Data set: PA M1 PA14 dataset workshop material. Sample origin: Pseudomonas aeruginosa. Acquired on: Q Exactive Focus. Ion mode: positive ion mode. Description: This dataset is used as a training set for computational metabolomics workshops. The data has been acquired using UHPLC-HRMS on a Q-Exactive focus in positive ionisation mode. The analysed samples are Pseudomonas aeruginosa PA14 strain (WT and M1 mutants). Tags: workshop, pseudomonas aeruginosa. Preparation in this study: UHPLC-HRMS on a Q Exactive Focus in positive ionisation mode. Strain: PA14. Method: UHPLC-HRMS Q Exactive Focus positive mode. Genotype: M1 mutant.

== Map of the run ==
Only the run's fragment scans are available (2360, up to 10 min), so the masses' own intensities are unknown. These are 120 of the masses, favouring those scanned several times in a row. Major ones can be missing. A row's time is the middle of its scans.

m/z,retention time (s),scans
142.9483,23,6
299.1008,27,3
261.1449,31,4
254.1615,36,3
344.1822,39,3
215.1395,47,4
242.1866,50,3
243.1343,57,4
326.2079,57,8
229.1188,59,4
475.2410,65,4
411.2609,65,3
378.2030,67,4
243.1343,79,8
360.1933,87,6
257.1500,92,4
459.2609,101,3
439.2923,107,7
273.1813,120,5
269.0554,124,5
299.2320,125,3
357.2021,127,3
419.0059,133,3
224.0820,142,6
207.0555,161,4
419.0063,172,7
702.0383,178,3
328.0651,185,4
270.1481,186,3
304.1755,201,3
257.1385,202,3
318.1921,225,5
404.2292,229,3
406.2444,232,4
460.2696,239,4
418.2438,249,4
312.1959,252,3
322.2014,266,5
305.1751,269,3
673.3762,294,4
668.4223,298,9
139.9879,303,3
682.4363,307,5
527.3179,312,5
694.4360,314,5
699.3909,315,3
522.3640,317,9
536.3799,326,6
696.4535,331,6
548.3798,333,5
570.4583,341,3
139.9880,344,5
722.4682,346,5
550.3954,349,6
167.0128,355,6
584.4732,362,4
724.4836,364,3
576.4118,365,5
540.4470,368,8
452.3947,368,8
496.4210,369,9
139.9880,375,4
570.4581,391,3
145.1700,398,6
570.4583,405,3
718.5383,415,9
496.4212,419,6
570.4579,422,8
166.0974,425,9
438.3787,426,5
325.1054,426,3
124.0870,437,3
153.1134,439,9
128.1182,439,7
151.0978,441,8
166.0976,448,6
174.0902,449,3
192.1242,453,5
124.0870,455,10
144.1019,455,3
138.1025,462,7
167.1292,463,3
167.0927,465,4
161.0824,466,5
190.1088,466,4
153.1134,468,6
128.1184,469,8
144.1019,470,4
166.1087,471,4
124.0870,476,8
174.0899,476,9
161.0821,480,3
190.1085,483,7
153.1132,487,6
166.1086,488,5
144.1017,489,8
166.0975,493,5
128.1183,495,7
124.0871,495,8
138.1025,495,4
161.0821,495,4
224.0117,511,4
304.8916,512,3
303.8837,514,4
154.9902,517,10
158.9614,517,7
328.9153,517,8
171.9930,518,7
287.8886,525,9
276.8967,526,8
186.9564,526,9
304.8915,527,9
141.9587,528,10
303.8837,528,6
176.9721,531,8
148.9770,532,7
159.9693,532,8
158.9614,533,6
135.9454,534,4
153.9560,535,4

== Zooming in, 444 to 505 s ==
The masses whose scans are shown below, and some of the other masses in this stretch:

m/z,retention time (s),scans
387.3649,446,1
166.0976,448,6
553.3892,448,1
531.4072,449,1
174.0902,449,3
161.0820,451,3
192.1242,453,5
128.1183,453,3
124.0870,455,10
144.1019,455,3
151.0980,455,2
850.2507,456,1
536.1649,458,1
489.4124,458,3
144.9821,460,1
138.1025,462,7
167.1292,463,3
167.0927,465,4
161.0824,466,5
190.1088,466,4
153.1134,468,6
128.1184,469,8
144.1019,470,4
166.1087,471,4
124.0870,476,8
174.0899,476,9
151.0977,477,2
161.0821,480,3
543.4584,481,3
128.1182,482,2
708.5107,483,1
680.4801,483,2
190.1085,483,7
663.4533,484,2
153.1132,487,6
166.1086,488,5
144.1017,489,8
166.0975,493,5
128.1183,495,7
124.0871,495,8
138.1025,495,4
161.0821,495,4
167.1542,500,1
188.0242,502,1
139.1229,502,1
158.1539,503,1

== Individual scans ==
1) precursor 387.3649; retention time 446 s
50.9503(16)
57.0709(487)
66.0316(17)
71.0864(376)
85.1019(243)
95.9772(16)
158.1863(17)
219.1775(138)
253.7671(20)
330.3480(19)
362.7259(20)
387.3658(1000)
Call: By mass alone: 85.1019 C6H13+, 71.0864 C5H11+.

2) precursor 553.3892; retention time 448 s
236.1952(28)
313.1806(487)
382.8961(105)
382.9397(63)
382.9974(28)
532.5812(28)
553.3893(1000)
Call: [M+Na]+ of C30H58O5S; probably CCCCCCCCCCCCOC(=O)CCSCCC(=O)OCCCCCCC(O)CCCCC or a near isomer. Class: Carboxylic acids and derivatives. This ion alone may not settle the call.

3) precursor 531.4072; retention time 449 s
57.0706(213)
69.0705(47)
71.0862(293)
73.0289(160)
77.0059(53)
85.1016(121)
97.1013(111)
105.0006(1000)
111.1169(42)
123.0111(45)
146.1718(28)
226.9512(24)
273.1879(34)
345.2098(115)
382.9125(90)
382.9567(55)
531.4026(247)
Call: Elutes with scan 2, and the two masses fit one molecule, C30H58O5S, as [M+Na]+ there and [M+H]+ here. Fragments: 345.2098 C18H33O4S+, 105.0006 C3H5O2S+, 85.1016 C6H13+, 73.0289 C3H5O2+, 71.0862 C5H11+, 57.0706 C4H9+. [M+H]+ of C30H58O5S; probably CCCCCCCCCCCCOC(=O)CCSCCC(=O)OCCCCCCC(O)CCCCC or a near isomer. Class: Carboxylic acids and derivatives.

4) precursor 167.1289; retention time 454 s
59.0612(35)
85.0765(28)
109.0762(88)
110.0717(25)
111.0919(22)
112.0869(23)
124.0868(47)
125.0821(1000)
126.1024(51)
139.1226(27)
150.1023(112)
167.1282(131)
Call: Neutral losses: NH3 to 150.1023, C3H6 to 125.0821. Fragment formulas: 150.1023 C8H12N3+, 126.1024 C6H12N3+, 125.0821 C5H9N4+, 124.0868 C6H10N3+, 109.0762 C6H9N2+. Ion C8H15N4+, likely [M+H]+ of C8H14N4; structure open.

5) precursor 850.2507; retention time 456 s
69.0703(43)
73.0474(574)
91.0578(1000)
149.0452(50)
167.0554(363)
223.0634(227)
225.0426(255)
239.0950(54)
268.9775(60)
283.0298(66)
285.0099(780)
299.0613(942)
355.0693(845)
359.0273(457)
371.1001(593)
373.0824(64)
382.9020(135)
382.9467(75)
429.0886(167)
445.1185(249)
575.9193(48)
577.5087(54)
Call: Likely siloxane background ion.

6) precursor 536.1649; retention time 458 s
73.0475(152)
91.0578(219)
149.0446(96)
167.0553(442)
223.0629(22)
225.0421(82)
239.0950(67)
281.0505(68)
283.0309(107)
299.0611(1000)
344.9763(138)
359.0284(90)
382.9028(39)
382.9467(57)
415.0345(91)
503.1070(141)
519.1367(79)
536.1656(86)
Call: Likely siloxane background ion.

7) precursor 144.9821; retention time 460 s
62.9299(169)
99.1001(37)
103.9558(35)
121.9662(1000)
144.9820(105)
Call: Likely inorganic or metal-containing ion.

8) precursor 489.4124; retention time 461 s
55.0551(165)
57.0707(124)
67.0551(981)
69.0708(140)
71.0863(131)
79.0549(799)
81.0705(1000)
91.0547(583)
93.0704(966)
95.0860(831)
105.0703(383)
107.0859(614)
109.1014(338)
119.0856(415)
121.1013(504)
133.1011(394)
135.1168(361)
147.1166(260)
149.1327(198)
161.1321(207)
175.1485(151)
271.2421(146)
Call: By mass alone: 95.0860 C7H11+, 93.0704 C7H9+, 81.0705 C6H9+, 79.0549 C6H7+, 67.0551 C5H7+. Candidate ion formulas, none certain: C32H57OS+, score 0.29.

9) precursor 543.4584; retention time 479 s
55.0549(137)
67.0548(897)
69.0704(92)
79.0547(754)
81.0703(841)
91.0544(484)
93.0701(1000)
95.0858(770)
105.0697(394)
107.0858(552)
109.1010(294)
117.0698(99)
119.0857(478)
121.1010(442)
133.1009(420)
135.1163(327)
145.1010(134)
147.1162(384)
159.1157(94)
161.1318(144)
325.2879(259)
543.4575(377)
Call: Ion formula probably C27H63N2O8+. This ion alone may not settle the call.

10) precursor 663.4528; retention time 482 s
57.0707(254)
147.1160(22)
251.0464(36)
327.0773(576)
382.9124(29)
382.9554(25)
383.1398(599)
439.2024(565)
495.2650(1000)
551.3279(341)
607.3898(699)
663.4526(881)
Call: Neutral losses: C4H8 to 607.3898. Candidate ion formulas, none certain: C44H59N2O3+, score 0.34.

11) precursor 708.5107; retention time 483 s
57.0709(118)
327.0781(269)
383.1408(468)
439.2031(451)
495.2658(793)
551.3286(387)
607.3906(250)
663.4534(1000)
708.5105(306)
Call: Neutral losses: C2H7N to 663.4534. Candidate ion formulas, none certain: C46H66N3O3+, score 0.24.

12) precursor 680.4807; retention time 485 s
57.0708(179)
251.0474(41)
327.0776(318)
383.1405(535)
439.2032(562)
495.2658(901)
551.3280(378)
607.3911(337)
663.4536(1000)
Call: Neutral losses: NH3 to 663.4536. Assigned ions: 663.4536 C42H64O4P+, 607.3911 C38H56O4P+, 551.3280 C34H48O4P+, 495.2658 C30H40O4P+, 439.2032 C26H32O4P+, 383.1405 C22H24O4P+. [M+NH4]+ of C42H63O4P, probably Tris(2,4-di-tert-butylphenyl)phosphate, CC(C)(C)c1ccc(OP(=O)(Oc2ccc(C(C)(C)C)cc2C(C)(C)C)Oc2ccc(C(C)(C)C)cc2C(C)(C)C)c(C(C)(C)C)c1. Class: Organic phosphoric acids and derivatives.
Chance of each structure for C42H63O4P [M+NH4]+: Tris(2,4-di-tert-butylphenyl)phosphate, CC(C)(C)c1ccc(OP(=O)(Oc2ccc(C(C)(C)C)cc2C(C)(C)C)Oc2ccc(C(C)(C)C)cc2C(C)(C)C)c(C(C)(C)C)c1: 0.84; not listed: 0.16

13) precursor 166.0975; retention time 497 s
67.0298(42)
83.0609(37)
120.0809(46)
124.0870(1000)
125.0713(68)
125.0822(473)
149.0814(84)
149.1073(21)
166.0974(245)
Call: Neutral losses: C2H2O to 124.0870. Fragments: 125.0713 C6H9N2O+, 124.0870 C6H10N3+, 67.0298 C3H3N2+. Ion C8H12N3O+, likely [M+H]+ of C8H11N3O; structure open.
Chance of each structure for C8H11N3O [M+H]+: N-(2,5-dimethylpyrimidin-4-yl)acetamide, CC(=O)Nc1nc(C)ncc1C (in silico): 0.09; CC(=O)Nc1cnc(C)nc1C (in silico): 0.04; CC(=O)Nc1nc(C)cnc1C (in silico): 0.04; not listed: 0.83

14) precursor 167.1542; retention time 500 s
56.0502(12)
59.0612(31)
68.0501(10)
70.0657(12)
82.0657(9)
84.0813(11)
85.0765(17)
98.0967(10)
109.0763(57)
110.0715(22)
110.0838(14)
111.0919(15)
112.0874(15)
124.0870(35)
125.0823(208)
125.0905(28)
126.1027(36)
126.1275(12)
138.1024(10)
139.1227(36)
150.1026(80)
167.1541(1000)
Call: Neutral losses: C2H4 to 139.1227. Ion formula probably C10H19N2+. This spectrum alone may not be enough to confirm it.

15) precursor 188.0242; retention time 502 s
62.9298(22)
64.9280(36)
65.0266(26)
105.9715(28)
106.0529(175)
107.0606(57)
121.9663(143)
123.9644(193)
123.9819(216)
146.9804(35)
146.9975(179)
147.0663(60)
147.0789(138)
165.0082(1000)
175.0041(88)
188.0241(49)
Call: Likely iron adduct ion: FeC5H12N2O2+.

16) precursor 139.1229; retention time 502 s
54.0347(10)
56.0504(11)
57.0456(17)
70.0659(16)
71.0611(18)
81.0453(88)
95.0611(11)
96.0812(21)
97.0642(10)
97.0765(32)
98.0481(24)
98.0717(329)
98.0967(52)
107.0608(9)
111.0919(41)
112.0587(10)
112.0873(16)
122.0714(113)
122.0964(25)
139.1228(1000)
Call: Neutral losses: C2H4 to 111.0919. Ion formula probably C8H15N2+. This spectrum alone may not be enough to confirm it.

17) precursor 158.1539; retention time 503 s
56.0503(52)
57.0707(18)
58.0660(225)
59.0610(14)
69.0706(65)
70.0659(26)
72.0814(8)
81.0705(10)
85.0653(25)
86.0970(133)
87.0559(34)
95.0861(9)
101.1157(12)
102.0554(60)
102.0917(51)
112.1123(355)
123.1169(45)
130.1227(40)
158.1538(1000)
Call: Neutral losses: C2H4 to 130.1227, H2O + NH3 to 123.1169, C2H6O to 112.1123, C4H8 to 102.0917. Assigned product ions: 112.1123 C7H14N+, 102.0917 C5H12NO+, 86.0970 C5H12N+, 69.0706 C5H9+, 58.0660 C3H8N+, 56.0503 C3H6N+. Ion C9H20NO+, likely [M+H]+ of C9H19NO; structure open.
Chance of each structure for C9H19NO [M+H]+: 4-(tert-butylamino)pentan-2-one, CC(=O)CC(C)NC(C)(C)C: 0.18; 2,2,6,6-Tetramethyl-4-piperidinol, CC1(C)CC(O)CC(C)(C)N1: 0.15; CCCCNC(C)CC(C)=O (in silico): 0.03; not listed: 0.64

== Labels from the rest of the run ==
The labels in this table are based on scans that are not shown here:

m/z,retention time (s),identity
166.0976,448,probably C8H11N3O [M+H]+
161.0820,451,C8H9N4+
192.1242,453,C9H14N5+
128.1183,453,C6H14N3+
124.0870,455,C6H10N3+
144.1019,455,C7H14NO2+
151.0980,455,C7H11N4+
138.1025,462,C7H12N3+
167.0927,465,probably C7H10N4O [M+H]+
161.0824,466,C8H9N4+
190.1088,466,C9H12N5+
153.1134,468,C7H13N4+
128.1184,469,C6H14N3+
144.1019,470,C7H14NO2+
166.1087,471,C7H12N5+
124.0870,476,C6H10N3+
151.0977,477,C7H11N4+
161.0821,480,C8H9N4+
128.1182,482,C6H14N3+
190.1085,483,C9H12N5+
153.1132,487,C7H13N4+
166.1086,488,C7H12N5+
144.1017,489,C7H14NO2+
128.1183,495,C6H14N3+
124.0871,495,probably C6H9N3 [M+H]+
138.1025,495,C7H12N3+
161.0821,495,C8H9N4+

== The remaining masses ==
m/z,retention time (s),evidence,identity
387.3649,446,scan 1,unassigned
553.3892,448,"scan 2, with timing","probably [M+Na]+ of the molecule that gives 531.4072 (likely CCCCCCCCCCCCOC(=O)CCSCCC(=O)OCCCCCCC(O)CCCCC or an isomer), usually a lab contaminant"
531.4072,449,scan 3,"likely CCCCCCCCCCCCOC(=O)CCSCCC(=O)OCCCCCCC(O)CCCCC or an isomer, C30H58O5S [M+H]+, usually a lab contaminant"
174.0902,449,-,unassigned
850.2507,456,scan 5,probably a siloxane background ion
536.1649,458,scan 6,probably a siloxane background ion
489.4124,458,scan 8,unassigned
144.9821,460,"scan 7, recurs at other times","probably an inorganic or metal-containing ion (perhaps background, or a peak's tail)"
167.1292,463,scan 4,probably C8H14N4 [M+H]+
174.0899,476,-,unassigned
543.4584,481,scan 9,tentatively C27H63N2O8+
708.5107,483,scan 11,unassigned
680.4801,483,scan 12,"likely Tris(2,4-di-tert-butylphenyl)phosphate, C42H63O4P [M+NH4]+, usually a lab contaminant"
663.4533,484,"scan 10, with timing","probably [M+H]+ of the molecule that gives 680.4801 (likely Tris(2,4-di-tert-butylphenyl)phosphate), usually a lab contaminant"
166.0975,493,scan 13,probably C8H11N3O [M+H]+
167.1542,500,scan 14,tentatively C10H19N2+
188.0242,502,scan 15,probably an iron adduct ion
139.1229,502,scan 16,tentatively C8H15N2+
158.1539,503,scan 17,probably C9H19NO [M+H]+

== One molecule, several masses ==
- At 449 s, 2 masses probably come from one molecule, likely CCCCCCCCCCCCOC(=O)CCSCCC(=O)OCCCCCCC(O)CCCCC or an isomer (C30H58O5S), usually a lab contaminant: 531.4072 [M+H]+ and 553.3892 [M+Na]+.
- At 483 s, 2 masses probably come from one molecule, likely Tris(2,4-di-tert-butylphenyl)phosphate (C42H63O4P), usually a lab contaminant: 680.4801 [M+NH4]+ and 663.4533 [M+H]+.